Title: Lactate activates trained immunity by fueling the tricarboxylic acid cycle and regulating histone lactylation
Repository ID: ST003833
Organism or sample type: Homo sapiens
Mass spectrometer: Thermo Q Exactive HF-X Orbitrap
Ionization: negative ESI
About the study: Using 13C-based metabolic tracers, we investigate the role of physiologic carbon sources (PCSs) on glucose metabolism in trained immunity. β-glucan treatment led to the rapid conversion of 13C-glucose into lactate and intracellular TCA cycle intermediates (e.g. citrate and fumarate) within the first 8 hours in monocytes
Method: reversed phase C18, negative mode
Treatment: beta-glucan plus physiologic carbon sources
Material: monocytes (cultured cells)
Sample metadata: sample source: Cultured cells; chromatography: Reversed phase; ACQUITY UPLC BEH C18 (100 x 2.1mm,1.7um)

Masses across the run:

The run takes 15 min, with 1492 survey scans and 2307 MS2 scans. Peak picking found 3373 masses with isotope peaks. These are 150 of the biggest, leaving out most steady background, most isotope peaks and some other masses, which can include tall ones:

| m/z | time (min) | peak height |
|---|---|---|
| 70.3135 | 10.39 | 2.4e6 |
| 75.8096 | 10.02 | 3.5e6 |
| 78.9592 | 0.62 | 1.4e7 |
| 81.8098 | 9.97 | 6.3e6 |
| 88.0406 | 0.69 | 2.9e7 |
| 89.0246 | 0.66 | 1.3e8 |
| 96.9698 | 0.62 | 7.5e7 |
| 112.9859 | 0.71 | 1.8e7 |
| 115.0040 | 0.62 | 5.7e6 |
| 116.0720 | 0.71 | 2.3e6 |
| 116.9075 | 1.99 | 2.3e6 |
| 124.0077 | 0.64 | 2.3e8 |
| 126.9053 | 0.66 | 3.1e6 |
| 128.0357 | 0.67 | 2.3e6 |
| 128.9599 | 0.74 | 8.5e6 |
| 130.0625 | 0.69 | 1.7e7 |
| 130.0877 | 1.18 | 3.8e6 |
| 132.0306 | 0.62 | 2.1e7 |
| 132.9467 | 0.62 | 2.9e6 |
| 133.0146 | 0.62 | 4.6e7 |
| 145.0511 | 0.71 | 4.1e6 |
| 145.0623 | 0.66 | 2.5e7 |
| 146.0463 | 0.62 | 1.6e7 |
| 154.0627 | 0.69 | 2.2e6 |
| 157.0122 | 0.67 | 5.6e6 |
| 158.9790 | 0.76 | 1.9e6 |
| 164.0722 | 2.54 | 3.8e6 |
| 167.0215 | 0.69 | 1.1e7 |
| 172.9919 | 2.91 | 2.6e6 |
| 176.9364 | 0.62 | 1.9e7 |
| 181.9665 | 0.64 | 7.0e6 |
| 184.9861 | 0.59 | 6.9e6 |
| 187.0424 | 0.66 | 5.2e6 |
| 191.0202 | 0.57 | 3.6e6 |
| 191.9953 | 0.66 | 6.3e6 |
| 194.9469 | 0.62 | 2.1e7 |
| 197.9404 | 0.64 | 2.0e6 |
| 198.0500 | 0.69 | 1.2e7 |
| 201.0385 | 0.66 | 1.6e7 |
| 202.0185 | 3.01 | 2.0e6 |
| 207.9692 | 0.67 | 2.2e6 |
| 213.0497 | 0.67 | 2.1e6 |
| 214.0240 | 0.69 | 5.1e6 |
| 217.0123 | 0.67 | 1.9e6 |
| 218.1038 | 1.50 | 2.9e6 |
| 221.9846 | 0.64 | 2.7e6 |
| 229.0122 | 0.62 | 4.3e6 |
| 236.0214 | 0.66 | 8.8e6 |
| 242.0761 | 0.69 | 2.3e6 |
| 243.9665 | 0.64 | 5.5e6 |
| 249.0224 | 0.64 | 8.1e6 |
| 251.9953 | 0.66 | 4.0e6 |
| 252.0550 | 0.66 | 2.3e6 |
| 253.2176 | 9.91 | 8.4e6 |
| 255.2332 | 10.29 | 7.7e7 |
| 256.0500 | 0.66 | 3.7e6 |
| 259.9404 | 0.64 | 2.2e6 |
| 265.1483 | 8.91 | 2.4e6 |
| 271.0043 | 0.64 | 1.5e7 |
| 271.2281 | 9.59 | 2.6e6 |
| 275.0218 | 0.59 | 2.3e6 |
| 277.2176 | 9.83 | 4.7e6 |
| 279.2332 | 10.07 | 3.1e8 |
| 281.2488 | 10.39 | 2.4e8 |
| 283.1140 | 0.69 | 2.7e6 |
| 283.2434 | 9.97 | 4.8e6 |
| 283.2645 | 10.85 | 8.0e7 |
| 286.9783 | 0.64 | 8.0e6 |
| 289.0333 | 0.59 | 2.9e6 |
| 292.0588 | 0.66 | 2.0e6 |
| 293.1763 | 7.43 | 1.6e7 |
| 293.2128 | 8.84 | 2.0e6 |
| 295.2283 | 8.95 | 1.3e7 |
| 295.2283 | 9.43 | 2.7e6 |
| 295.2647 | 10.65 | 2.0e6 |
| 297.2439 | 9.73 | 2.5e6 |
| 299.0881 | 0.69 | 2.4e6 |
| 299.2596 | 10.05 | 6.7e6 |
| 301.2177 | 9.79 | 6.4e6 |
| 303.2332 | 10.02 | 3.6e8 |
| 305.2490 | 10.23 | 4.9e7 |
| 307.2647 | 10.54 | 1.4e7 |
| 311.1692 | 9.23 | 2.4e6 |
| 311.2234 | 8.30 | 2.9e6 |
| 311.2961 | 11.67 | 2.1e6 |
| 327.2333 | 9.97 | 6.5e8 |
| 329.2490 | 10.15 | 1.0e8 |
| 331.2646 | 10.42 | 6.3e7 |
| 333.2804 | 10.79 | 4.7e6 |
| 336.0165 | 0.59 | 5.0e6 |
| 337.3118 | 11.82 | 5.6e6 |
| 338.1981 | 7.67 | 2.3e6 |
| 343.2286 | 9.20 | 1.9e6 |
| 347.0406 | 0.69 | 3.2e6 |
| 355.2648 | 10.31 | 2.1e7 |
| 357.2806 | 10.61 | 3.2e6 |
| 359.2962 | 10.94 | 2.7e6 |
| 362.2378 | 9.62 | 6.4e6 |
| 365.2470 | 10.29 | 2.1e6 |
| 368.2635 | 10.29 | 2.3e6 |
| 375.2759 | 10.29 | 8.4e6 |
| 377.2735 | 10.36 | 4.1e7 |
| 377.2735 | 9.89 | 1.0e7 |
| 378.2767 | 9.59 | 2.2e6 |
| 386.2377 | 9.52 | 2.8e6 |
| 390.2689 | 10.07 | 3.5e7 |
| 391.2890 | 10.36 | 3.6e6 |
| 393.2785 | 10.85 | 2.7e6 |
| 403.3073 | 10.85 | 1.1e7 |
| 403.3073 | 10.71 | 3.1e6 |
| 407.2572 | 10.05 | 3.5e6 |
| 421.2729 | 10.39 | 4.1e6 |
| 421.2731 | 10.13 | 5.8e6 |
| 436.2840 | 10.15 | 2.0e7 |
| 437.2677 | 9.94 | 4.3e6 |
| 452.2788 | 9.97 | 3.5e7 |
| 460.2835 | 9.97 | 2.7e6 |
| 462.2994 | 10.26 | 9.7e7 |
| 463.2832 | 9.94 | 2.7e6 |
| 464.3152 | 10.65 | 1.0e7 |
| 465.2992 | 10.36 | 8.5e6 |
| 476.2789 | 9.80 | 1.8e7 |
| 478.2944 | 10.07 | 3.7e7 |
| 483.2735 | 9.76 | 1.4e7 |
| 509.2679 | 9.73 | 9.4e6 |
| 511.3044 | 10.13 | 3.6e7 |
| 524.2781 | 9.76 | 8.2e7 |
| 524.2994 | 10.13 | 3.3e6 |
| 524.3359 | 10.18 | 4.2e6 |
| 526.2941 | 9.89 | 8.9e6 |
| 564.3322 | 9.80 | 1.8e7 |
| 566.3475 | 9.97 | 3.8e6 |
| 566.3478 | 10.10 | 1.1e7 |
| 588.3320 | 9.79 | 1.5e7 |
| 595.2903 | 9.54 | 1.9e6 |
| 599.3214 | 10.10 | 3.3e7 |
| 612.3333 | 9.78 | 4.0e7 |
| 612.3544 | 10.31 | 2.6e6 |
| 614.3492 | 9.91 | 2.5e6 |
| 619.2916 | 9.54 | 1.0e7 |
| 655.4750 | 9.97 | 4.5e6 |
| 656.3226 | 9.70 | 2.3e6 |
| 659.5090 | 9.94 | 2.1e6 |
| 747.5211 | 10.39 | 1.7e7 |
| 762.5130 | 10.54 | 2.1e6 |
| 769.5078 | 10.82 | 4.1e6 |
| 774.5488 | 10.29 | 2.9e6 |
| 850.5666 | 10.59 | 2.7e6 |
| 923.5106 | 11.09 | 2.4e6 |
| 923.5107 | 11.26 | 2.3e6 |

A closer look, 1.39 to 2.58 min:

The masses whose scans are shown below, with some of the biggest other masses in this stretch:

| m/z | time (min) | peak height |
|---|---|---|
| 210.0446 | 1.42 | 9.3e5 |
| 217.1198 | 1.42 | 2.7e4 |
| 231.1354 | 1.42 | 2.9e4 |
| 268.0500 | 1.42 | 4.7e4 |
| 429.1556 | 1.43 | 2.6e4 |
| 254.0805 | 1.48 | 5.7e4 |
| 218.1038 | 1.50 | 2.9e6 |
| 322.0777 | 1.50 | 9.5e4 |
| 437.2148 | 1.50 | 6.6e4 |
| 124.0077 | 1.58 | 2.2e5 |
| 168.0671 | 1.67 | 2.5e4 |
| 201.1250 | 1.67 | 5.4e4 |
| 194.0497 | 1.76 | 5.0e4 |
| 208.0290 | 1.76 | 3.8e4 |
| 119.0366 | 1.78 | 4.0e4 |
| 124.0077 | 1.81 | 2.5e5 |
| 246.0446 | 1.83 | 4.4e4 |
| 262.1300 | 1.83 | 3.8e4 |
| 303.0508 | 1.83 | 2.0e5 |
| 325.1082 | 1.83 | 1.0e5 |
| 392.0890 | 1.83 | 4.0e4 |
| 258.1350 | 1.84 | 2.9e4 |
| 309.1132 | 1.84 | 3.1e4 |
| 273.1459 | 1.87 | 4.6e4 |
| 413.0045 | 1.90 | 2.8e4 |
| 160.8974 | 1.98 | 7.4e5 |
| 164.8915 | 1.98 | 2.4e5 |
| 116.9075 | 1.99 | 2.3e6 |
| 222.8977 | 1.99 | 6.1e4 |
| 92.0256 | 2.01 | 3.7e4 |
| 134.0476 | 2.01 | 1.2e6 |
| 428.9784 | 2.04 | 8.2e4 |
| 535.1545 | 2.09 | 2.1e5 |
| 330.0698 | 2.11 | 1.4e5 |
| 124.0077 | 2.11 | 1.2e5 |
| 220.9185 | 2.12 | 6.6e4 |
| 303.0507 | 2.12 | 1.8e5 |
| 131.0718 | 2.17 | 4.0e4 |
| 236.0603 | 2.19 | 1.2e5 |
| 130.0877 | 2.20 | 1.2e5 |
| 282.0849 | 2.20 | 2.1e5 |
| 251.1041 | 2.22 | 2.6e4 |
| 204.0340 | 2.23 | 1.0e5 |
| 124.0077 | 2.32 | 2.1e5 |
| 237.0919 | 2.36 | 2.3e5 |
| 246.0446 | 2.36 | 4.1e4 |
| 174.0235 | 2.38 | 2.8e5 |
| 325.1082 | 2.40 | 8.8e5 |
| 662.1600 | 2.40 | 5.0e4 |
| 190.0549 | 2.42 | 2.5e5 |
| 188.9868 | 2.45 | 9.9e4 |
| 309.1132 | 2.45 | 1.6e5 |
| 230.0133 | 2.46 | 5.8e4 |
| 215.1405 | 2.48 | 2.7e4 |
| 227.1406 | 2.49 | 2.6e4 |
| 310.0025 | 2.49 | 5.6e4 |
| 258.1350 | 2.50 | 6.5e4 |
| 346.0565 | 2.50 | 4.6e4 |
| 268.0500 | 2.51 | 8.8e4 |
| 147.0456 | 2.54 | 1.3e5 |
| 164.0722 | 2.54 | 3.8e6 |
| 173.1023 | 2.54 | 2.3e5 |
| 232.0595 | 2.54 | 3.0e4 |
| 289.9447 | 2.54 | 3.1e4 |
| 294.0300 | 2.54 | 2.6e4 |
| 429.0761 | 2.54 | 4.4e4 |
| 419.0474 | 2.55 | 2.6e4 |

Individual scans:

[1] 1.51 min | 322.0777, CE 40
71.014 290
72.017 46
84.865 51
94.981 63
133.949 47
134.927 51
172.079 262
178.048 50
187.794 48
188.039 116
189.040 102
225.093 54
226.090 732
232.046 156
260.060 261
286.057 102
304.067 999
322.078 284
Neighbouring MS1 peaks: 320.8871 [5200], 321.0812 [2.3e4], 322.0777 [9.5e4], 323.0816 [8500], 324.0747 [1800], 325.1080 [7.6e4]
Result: Candidate ion formulas, none certain: C15H16NO5S-, score 0.08. Mass differences fit H2O to 304.067, 2 H2O to 286.057.

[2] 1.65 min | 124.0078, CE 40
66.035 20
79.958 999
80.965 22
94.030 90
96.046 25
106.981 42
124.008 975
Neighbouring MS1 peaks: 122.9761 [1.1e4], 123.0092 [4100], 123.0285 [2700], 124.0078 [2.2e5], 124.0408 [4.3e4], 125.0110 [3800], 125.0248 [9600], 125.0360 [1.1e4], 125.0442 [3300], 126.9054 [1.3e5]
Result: Taurine, NCCS(=O)(=O)O; C2H7NO3S, [M-H]-. No standard was run. Likely class: Organic sulfonic acids and derivatives.
Ranked candidates for C2H7NO3S [M-H]-: Taurine, NCCS(=O)(=O)O, p=0.95; something else, p=0.05
Peak assignments: 106.981 = C2H3O3S-; 124.008 = C2H6NO3S- precursor

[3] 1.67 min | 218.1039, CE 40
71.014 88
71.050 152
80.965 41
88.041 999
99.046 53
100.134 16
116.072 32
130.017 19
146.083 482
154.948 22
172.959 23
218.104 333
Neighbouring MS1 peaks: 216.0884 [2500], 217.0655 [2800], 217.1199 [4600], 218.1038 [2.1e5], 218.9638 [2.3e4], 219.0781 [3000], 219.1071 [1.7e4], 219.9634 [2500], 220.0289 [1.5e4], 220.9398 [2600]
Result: Neutral formula C9H17NO5 ([M-H]-); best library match pantothenic acid, SMILES CC(C)(CO)C(O)C(=O)NCCC(=O)O. Isomers are not excluded.
Peak assignments: 71.014 = C3H3O2-; 71.050 = C4H7O-; 88.041 = C3H6NO2-; 99.046 = C5H7O2-; 116.072 = C5H10NO2-; 146.083 = C6H12NO3-; 218.104 = C9H16NO5- precursor

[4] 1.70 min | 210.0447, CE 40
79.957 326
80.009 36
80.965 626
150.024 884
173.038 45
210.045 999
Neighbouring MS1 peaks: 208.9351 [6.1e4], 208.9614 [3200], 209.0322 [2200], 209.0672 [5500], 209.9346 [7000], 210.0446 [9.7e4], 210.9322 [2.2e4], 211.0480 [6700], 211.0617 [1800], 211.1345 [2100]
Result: The ion is C6H12NO5S-. Likely class: Carboxylic acids and derivatives.
Peak assignments: 80.965 = HO3S-; 150.024 = C4H8NO3S-; 210.045 = C6H12NO5S- precursor

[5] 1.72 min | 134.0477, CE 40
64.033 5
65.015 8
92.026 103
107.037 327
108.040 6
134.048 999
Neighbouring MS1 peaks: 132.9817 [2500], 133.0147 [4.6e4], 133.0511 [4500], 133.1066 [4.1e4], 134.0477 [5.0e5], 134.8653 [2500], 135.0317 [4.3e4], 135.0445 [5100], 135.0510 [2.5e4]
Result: C5H4N5- fits the precursor's mass; [M-H]- of C5H5N5. Structure not assigned.
Peak assignments: 92.026 = C4H2N3-; 107.037 = C4H3N4-; 134.048 = C5H4N5- precursor

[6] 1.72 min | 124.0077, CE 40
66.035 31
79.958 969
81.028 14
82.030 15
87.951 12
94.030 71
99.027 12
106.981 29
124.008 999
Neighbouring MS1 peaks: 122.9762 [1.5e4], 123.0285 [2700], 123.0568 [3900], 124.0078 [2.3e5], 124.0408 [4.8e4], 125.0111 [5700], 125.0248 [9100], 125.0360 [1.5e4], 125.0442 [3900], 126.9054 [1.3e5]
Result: Taurine, NCCS(=O)(=O)O; C2H7NO3S, [M-H]-. No standard was run. Likely class: Organic sulfonic acids and derivatives.
Ranked candidates for C2H7NO3S [M-H]-: Taurine, NCCS(=O)(=O)O, p=0.95; something else, p=0.05

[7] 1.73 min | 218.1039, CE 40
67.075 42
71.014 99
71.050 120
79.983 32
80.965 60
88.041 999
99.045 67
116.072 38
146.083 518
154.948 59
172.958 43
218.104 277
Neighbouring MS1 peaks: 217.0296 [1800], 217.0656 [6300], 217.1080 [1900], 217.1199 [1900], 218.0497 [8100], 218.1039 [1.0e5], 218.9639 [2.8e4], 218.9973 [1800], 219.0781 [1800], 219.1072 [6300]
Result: C9H17NO5, seen as [M-H]-. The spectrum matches pantothenic acid, CC(C)(CO)C(O)C(=O)NCCC(=O)O (MSI level 2). Isomers are not excluded.
Peak assignments: 71.014 = C3H3O2-; 71.050 = C4H7O-; 88.041 = C3H6NO2-; 99.045 = C5H7O2-; 116.072 = C5H10NO2-; 146.083 = C6H12NO3-; 218.104 = C9H16NO5- precursor

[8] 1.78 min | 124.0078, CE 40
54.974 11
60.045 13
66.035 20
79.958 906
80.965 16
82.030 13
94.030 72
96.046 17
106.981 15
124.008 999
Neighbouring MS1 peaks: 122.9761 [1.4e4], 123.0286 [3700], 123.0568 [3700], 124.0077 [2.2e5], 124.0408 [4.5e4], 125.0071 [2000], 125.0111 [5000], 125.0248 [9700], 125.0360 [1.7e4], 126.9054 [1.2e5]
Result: Taurine, NCCS(=O)(=O)O; C2H7NO3S, [M-H]-. No standard was run. Likely class: Organic sulfonic acids and derivatives.
Ranked candidates for C2H7NO3S [M-H]-: Taurine, NCCS(=O)(=O)O, p=0.95; something else, p=0.05

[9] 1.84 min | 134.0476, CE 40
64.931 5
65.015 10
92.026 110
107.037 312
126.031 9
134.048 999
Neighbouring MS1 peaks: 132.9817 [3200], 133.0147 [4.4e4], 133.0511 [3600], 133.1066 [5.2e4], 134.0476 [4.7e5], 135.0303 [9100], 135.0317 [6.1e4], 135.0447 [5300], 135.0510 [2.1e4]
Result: Precursor ion composition C5H4N5-; no structure assigned.
Peak assignments: 92.026 = C4H2N3-; 107.037 = C4H3N4-; 134.048 = C5H4N5- precursor

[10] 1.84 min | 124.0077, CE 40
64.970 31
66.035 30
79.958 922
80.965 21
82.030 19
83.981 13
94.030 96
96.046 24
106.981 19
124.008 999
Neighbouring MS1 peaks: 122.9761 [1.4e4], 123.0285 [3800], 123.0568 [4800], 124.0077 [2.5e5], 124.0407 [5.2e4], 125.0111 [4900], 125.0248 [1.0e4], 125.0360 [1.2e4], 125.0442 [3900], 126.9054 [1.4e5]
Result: Taurine, NCCS(=O)(=O)O; C2H7NO3S, [M-H]-. No standard was run.
Ranked candidates for C2H7NO3S [M-H]-: Taurine, NCCS(=O)(=O)O, p=0.95; something else, p=0.05

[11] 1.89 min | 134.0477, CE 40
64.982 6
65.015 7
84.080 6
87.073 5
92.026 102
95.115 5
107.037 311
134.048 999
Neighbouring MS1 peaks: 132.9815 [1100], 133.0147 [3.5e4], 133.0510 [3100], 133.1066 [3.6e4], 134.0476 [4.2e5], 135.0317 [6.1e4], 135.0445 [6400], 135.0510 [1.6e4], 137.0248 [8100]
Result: Formula C5H5N5 ([M-H]-), rings plus double bonds: 6. No structure assigned.
Peak assignments: 92.026 = C4H2N3-; 107.037 = C4H3N4-; 134.048 = C5H4N5- precursor

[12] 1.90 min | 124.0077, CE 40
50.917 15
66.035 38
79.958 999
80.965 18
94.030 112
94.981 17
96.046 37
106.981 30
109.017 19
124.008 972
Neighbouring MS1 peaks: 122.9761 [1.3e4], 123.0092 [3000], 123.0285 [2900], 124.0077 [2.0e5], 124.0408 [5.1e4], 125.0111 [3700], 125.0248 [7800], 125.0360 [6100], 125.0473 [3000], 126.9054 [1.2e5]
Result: [M-H]- of C2H7NO3S: Taurine, NCCS(=O)(=O)O, or an isomer much like it. Likely class: Organic sulfonic acids and derivatives.
Ranked candidates for C2H7NO3S [M-H]-: Taurine, NCCS(=O)(=O)O, p=0.48; something else, p=0.52

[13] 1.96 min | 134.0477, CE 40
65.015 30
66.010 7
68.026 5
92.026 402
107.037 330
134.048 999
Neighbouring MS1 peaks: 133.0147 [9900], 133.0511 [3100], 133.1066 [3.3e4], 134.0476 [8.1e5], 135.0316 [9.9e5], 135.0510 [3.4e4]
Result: Level 4: C5H5N5 | [M-H]-.
Peak assignments: 65.015 = C3HN2-; 92.026 = C4H2N3-; 107.037 = C4H3N4-; 134.048 = C5H4N5- precursor

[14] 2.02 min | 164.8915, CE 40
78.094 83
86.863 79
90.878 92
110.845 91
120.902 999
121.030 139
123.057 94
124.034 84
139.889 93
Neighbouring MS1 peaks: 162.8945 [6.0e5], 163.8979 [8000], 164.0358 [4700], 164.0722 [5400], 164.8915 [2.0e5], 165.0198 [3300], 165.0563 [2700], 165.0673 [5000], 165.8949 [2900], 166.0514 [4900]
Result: Reads as inorganic or metal-containing ion.

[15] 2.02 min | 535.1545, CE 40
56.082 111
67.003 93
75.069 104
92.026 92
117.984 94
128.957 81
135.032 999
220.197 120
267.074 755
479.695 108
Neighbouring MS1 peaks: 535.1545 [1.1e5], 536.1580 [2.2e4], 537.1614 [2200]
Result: The ion is C20H23N8O10-.
Peak assignments: 92.026 = C4H2N3-; 135.032 = C5H3N4O-

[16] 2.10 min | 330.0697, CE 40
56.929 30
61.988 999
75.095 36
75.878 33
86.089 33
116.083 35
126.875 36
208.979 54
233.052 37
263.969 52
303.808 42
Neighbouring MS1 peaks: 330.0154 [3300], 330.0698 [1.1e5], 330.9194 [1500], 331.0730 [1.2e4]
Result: No annotation.

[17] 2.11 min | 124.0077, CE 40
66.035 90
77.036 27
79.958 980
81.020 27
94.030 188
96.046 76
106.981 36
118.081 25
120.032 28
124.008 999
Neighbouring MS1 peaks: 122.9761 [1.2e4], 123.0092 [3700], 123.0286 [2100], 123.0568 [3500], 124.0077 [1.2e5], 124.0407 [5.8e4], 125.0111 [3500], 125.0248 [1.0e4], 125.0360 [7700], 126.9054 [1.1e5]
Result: Taurine, NCCS(=O)(=O)O; C2H7NO3S, [M-H]-. No standard was run. Likely class: Organic sulfonic acids and derivatives.
Ranked candidates for C2H7NO3S [M-H]-: Taurine, NCCS(=O)(=O)O, p=0.96; something else, p=0.04

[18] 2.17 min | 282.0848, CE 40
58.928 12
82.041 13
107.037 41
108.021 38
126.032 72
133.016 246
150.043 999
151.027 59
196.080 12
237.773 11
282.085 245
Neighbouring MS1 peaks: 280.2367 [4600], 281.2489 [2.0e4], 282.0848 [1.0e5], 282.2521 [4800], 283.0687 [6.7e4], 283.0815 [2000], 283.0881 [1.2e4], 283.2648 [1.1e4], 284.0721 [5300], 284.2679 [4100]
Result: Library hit: Guanosine; C10H13N5O5; [M-H]-; Nc1nc(=O)c2ncn(C3OC(CO)C(O)C3O)c2[nH]1. A positional isomer or stereoisomer could give the same spectrum.
Peak assignments: 82.041 = C3H4N3-; 107.037 = C4H3N4-; 108.021 = C4H2N3O-; 126.032 = C4H4N3O2-; 150.043 = C5H4N5O-; 282.085 = C10H12N5O5- precursor

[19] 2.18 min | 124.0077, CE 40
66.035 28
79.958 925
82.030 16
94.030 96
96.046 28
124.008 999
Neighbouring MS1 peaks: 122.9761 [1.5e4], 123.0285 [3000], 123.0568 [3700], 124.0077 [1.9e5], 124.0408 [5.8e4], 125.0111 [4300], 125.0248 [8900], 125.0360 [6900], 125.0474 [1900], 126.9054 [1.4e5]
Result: Taurine, NCCS(=O)(=O)O; C2H7NO3S, [M-H]-. No standard was run. Likely class: Organic sulfonic acids and derivatives.
Ranked candidates for C2H7NO3S [M-H]-: Taurine, NCCS(=O)(=O)O, p=0.95; something else, p=0.05

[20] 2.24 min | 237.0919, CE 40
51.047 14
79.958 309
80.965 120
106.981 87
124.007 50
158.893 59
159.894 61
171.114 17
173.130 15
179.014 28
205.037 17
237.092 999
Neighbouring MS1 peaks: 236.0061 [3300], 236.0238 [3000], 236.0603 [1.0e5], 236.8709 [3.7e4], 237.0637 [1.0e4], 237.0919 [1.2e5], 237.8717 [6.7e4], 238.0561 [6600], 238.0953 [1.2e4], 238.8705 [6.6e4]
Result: C8H17N2O4S-; most likely C8H18N2O4S as [M-H]-. No structure assigned. Likely class: Carboxylic acids and derivatives.
Peak assignments: 80.965 = HO3S-; 106.981 = C2H3O3S-; 124.007 = C2H6NO3S-; 171.114 = C8H15N2O2-; 173.130 = C8H17N2O2-; 179.014 = C4H7N2O4S-; 237.092 = C8H17N2O4S- precursor

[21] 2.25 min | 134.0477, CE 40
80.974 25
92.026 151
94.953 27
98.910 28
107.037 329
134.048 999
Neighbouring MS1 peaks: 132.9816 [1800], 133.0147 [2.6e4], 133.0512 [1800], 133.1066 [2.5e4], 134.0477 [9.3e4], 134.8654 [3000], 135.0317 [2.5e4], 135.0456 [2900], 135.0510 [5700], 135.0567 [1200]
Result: The ion is C5H4N5-.
Peak assignments: 92.026 = C4H2N3-; 107.037 = C4H3N4-; 134.048 = C5H4N5- precursor

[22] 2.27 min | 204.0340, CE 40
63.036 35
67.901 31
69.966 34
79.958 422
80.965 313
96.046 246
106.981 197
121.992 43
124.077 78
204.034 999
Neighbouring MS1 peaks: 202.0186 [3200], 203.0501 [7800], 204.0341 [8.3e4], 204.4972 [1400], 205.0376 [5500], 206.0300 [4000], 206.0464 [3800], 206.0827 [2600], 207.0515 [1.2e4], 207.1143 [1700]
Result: The ion is C7H10NO4S-.
Peak assignments: 80.965 = HO3S-; 96.046 = C5H6NO-; 106.981 = C2H3O3S-; 121.992 = C2H4NO3S-; 124.077 = C7H10NO-; 204.034 = C7H10NO4S- precursor

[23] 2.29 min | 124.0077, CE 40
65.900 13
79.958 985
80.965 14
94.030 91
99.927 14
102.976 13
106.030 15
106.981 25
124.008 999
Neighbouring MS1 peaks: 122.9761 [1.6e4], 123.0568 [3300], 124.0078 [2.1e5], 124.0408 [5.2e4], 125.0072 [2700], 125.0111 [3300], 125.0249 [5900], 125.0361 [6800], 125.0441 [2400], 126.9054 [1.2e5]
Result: [M-H]- of C2H7NO3S: Taurine, NCCS(=O)(=O)O, or an isomer much like it.
Ranked candidates for C2H7NO3S [M-H]-: Taurine, NCCS(=O)(=O)O, p=0.48; something else, p=0.52

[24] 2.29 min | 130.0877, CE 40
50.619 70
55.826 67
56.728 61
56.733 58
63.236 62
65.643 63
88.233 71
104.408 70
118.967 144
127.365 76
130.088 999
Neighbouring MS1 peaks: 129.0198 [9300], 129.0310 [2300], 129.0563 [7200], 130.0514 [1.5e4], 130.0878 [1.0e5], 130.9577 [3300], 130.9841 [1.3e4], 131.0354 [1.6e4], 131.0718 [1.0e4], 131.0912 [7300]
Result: The ion is C6H12NO2-. A better scan would help confirm this.

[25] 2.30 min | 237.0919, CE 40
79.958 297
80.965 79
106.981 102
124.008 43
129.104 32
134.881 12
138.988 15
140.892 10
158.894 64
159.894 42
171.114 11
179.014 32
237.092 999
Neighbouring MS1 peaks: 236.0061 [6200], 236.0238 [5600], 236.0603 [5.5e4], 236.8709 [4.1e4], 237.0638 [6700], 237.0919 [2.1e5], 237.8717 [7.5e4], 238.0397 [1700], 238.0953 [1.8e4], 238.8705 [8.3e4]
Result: C8H17N2O4S-; most likely C8H18N2O4S as [M-H]-. No structure assigned.
Peak assignments: 80.965 = HO3S-; 106.981 = C2H3O3S-; 124.008 = C2H6NO3S-; 129.104 = C6H13N2O-; 179.014 = C4H7N2O4S-; 237.092 = C8H17N2O4S- precursor

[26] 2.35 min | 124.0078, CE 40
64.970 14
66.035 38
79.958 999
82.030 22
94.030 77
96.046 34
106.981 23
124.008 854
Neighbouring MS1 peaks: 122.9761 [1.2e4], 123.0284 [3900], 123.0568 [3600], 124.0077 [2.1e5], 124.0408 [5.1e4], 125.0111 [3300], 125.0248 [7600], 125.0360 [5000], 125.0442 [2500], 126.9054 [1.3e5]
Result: Taurine, NCCS(=O)(=O)O; C2H7NO3S, [M-H]-. No standard was run.
Ranked candidates for C2H7NO3S [M-H]-: Taurine, NCCS(=O)(=O)O, p=0.95; something else, p=0.05

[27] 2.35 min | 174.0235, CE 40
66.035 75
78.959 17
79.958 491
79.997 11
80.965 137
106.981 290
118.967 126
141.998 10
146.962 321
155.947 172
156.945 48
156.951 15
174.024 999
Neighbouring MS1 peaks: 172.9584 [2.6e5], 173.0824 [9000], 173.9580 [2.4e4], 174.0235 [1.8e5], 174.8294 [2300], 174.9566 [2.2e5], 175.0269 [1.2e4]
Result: [M-H]- of C6H9NO3S; best candidate, uncertain: 2-pyrrol-1-ylethanesulfonic acid, O=S(=O)(O)CCn1cccc1.
Ranked candidates for C6H9NO3S [M-H]-: 2-pyrrol-1-ylethanesulfonic acid, O=S(=O)(O)CCn1cccc1, p=0.61; something else, p=0.39
Peak assignments: 66.035 = C4H4N-; 80.965 = HO3S-; 106.981 = C2H3O3S-; 174.024 = C6H8NO3S- precursor

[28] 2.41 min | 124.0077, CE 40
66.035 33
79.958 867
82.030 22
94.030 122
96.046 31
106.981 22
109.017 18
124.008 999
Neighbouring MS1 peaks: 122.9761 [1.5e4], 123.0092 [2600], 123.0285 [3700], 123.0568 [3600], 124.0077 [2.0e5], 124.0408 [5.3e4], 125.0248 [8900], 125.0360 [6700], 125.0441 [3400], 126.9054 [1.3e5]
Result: Taurine, NCCS(=O)(=O)O; C2H7NO3S, [M-H]-. No standard was run.
Ranked candidates for C2H7NO3S [M-H]-: Taurine, NCCS(=O)(=O)O, p=0.95; something else, p=0.05

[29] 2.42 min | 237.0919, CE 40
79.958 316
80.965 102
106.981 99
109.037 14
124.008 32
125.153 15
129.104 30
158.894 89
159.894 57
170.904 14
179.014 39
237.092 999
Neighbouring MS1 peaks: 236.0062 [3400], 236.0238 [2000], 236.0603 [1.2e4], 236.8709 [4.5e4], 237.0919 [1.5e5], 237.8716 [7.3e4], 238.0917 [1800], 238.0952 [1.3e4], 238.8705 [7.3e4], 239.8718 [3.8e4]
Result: C8H17N2O4S-; most likely C8H18N2O4S as [M-H]-. No structure assigned. Likely class: Carboxylic acids and derivatives.
Peak assignments: 80.965 = HO3S-; 106.981 = C2H3O3S-; 124.008 = C2H6NO3S-; 129.104 = C6H13N2O-; 179.014 = C4H7N2O4S-; 237.092 = C8H17N2O4S- precursor

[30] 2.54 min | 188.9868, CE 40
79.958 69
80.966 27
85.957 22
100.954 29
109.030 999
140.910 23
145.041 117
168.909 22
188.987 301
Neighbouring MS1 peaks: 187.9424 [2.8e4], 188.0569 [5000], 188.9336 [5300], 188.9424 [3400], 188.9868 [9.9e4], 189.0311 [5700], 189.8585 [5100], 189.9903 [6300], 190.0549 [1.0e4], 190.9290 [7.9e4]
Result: C6H5O5S-; most likely C6H6O5S as [M-H]-. No structure assigned.
Ranked candidates for C6H6O5S [M-H]-: Pyrocatechol sulfate, O=S(=O)(O)Oc1ccccc1O, p=0.33; Quinol sulfate, O=S(=O)(O)Oc1ccc(O)cc1, p=0.05; something else, p=0.62
Peak assignments: 109.030 = C6H5O2-; 188.987 = C6H5O5S- precursor

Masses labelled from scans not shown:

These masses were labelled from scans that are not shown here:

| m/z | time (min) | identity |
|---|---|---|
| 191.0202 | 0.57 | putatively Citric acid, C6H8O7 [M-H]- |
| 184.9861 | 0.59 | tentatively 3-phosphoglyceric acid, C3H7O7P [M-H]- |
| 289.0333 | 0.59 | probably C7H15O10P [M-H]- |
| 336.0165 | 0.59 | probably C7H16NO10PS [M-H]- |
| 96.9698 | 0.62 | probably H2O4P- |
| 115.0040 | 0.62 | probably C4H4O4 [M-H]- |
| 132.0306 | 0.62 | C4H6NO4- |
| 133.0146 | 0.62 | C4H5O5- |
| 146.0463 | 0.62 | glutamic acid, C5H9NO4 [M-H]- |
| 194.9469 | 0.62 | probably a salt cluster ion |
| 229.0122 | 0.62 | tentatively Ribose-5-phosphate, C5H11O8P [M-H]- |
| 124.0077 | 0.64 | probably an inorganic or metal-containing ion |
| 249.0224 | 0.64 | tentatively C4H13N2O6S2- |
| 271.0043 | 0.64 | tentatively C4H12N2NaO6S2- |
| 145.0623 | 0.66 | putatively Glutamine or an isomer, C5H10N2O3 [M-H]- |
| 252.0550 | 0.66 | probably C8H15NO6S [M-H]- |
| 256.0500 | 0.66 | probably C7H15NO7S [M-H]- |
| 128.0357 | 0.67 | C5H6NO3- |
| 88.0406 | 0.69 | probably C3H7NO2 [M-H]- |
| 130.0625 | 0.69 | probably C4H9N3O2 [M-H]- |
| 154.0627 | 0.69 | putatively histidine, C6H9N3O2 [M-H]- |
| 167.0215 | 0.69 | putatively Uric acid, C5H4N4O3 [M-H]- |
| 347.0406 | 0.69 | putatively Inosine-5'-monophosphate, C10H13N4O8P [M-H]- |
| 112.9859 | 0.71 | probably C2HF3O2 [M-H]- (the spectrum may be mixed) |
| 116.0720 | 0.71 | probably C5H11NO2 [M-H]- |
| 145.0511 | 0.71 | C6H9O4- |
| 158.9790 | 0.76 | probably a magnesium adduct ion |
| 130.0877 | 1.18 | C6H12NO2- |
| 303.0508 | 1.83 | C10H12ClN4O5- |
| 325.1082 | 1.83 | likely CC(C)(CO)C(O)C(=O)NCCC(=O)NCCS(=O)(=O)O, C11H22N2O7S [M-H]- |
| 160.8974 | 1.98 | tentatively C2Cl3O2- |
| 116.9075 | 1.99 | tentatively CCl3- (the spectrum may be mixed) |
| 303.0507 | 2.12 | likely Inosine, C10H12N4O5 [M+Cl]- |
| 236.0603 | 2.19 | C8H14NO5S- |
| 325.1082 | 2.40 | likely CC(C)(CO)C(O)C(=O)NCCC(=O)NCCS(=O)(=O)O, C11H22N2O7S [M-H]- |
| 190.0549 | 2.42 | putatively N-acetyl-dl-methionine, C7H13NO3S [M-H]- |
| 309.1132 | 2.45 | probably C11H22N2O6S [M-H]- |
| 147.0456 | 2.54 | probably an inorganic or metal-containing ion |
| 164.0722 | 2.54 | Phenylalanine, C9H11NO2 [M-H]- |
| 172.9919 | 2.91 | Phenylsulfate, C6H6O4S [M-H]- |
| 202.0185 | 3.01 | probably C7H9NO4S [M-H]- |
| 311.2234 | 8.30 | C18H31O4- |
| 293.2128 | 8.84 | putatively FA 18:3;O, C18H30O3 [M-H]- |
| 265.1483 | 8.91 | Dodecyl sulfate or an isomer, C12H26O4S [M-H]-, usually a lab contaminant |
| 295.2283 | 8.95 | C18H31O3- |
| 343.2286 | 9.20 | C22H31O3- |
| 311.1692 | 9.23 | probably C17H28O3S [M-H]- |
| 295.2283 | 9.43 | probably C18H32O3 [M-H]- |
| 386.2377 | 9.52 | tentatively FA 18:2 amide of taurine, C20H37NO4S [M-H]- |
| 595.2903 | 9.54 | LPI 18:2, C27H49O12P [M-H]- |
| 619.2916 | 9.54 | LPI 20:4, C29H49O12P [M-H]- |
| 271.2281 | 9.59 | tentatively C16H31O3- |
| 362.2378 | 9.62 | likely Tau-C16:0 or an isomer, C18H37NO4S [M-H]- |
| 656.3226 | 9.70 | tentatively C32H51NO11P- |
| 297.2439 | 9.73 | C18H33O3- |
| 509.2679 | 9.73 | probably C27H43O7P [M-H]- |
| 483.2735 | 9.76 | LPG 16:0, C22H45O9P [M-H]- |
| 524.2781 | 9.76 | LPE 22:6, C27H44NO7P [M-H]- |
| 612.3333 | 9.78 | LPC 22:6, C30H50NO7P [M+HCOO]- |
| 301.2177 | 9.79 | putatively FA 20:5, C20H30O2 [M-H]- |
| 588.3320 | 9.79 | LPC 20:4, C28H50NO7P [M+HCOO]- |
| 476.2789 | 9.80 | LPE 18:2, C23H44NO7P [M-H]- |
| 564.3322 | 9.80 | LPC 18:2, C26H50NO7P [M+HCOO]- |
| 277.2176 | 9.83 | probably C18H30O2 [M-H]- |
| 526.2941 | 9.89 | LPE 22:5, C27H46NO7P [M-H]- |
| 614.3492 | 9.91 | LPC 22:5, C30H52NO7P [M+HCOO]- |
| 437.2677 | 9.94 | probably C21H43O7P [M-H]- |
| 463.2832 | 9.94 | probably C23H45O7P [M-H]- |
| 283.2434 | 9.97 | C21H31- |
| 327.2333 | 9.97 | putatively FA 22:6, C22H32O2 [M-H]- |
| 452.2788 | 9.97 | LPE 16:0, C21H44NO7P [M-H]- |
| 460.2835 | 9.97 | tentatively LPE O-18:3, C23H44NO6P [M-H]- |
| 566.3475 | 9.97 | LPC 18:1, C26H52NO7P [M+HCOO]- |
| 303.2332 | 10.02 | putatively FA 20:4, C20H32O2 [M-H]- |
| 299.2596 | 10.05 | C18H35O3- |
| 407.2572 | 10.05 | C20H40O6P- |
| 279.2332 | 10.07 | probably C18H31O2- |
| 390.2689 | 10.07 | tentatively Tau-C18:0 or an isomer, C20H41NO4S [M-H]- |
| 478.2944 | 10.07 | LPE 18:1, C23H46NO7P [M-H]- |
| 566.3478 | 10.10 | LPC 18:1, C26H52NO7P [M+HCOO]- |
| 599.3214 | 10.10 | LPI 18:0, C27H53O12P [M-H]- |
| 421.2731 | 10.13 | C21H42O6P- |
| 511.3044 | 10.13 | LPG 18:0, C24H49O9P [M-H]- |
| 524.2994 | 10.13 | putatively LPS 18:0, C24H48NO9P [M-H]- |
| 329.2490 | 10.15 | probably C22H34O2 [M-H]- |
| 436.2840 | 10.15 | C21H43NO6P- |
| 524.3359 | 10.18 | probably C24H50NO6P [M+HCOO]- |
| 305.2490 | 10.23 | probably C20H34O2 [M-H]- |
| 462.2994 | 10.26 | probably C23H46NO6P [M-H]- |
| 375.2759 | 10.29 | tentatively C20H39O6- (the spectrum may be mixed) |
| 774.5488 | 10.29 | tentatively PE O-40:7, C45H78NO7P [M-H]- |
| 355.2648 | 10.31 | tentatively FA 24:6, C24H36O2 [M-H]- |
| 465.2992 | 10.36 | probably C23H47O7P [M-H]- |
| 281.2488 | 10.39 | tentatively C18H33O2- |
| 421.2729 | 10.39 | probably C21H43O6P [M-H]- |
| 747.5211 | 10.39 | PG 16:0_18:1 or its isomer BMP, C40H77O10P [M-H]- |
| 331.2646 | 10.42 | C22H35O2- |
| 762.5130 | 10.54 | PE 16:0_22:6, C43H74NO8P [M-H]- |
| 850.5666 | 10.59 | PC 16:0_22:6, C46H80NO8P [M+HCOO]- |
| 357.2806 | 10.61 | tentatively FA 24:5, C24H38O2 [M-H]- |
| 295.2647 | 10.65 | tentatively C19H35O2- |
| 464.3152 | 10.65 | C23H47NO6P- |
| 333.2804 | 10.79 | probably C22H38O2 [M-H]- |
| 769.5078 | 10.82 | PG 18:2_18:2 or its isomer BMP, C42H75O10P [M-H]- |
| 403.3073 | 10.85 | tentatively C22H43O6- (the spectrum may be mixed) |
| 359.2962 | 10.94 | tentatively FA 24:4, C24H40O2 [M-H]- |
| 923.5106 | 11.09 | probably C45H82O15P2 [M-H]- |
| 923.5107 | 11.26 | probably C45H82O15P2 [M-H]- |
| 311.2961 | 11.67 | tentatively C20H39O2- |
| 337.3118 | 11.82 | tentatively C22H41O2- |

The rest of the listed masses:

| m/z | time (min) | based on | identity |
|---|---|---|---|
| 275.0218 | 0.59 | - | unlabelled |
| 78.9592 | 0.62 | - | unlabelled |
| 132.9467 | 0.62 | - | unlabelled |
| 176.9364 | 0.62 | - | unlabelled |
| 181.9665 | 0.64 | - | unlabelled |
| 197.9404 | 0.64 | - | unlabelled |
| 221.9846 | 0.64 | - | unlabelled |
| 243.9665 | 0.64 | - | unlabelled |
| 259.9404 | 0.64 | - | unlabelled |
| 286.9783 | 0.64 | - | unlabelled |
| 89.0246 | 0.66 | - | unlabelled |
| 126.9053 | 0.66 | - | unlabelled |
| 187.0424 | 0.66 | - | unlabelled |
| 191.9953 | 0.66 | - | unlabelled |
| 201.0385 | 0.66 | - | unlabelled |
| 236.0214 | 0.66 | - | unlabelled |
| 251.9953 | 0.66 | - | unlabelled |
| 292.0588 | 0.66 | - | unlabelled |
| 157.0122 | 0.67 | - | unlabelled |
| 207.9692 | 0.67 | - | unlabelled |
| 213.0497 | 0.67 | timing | probably [M-H+HCOONa]- of the molecule that gives 145.0623 (putatively Glutamine or an isomer) |
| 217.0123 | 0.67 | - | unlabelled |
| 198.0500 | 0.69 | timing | probably [M-H+HCOONa]- of the molecule that gives 130.0625 (C4H9N3O2) |
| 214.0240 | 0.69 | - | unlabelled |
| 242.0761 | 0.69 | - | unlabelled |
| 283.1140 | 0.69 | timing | probably [2M+Na-2H]- of the molecule that gives 130.0625 (C4H9N3O2) |
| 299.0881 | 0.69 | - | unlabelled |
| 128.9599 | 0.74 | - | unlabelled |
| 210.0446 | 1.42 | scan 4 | C6H12NO5S- |
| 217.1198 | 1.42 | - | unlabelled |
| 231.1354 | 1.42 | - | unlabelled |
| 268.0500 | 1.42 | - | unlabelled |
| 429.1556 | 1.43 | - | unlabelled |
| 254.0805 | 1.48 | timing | probably [M+Cl]- of the molecule that gives 218.1038 (putatively pantothenic acid) |
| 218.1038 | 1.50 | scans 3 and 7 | putatively pantothenic acid, C9H17NO5 [M-H]- |
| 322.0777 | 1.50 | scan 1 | unlabelled |
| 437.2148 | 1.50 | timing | probably [2M-H]- of the molecule that gives 218.1038 (putatively pantothenic acid) |
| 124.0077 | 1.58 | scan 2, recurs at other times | Taurine, C2H7NO3S [M-H]- (perhaps background, or a peak's tail) |
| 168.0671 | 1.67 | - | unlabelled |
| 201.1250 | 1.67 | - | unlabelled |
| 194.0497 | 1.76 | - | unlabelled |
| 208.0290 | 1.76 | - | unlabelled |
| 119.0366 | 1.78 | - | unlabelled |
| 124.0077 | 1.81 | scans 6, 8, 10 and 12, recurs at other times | Taurine, C2H7NO3S [M-H]- (perhaps background, or a peak's tail) |
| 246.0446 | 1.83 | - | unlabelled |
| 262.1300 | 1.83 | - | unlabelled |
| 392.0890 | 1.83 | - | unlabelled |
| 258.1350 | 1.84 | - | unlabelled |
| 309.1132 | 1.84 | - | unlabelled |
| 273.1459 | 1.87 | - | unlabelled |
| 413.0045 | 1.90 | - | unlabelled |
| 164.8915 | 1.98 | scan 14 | probably an inorganic or metal-containing ion |
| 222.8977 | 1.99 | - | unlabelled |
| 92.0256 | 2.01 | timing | probably an in-source fragment of the molecule that gives 134.0476 (C5H5N5) |
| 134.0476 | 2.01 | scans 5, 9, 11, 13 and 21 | probably C5H5N5 [M-H]- |
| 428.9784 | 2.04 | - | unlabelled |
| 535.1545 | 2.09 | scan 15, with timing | probably [2M-H]- of the molecule that gives 303.0507 (likely Inosine) |
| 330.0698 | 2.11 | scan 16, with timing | probably [M+NO3]- of the molecule that gives 303.0507 (likely Inosine) |
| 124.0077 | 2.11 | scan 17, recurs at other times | Taurine, C2H7NO3S [M-H]- (perhaps background, or a peak's tail) |
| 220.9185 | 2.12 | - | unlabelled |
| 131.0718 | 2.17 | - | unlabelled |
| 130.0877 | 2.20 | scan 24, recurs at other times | probably C6H12NO2- (perhaps background, or a peak's tail) |
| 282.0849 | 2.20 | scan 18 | putatively Guanosine, C10H13N5O5 [M-H]- |
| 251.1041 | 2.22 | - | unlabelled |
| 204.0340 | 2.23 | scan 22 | C7H10NO4S- |
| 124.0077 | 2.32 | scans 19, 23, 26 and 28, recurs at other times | Taurine, C2H7NO3S [M-H]- (perhaps background, or a peak's tail) |
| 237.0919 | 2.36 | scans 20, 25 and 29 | probably C8H18N2O4S [M-H]- |
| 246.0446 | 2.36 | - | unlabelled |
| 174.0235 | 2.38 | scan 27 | tentatively 2-pyrrol-1-ylethanesulfonic acid, C6H9NO3S [M-H]- |
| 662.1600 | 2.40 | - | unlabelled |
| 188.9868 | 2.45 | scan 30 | probably C6H6O5S [M-H]- |
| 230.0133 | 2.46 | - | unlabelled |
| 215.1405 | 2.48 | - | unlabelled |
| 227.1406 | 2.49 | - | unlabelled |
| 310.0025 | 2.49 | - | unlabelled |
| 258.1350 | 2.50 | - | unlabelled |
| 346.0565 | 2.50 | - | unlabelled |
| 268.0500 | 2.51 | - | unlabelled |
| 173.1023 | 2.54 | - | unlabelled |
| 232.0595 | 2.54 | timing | probably [M-H+HCOONa]- of the molecule that gives 164.0722 (Phenylalanine) |
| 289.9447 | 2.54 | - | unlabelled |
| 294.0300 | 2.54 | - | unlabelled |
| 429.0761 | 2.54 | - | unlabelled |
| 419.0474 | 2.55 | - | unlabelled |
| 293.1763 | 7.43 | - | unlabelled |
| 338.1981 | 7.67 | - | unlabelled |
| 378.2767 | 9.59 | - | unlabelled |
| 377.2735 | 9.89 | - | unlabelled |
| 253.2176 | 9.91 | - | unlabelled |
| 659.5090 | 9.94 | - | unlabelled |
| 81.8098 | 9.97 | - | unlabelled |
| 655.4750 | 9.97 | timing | probably [2M-H]- of the molecule that gives 327.2333 (putatively FA 22:6) |
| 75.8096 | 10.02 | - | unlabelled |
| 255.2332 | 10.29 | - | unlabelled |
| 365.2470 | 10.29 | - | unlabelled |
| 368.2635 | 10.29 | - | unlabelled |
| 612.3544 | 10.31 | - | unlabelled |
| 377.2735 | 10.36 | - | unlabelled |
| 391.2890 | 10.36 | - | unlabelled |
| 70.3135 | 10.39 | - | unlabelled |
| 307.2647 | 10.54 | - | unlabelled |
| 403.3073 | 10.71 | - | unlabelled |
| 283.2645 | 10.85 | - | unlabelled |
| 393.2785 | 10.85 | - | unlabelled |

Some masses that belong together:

- At 0.66 min, 2 masses probably come from one molecule, putatively Glutamine or an isomer (C5H10N2O3): 145.0623 [M-H]- and 213.0497 [M-H+HCOONa]-.
- At 0.69 min, 3 masses probably come from one molecule, C4H9N3O2: 130.0625 [M-H]-, 198.0500 [M-H+HCOONa]- and 283.1140 [2M+Na-2H]-.
- At 1.50 min, 3 masses probably come from one molecule, putatively pantothenic acid (C9H17NO5): 218.1038 [M-H]-, 254.0805 [M+Cl]- and 437.2148 [2M-H]-.
- At 2.01 min, 2 masses probably come from one molecule, C5H5N5: 134.0476 [M-H]- and 92.0256 fragment.
- At 2.12 min, 3 masses probably come from one molecule, likely Inosine (C10H12N4O5): 303.0507 [M+Cl]-, 330.0698 [M+NO3]- and 535.1545 [2M-H]-.
- At 2.54 min, 2 masses probably come from one molecule, Phenylalanine (C9H11NO2): 164.0722 [M-H]- and 232.0595 [M-H+HCOONa]-.
- At 9.97 min, 2 masses probably come from one molecule, putatively FA 22:6 (C22H32O2): 327.2333 [M-H]- and 655.4750 [2M-H]-.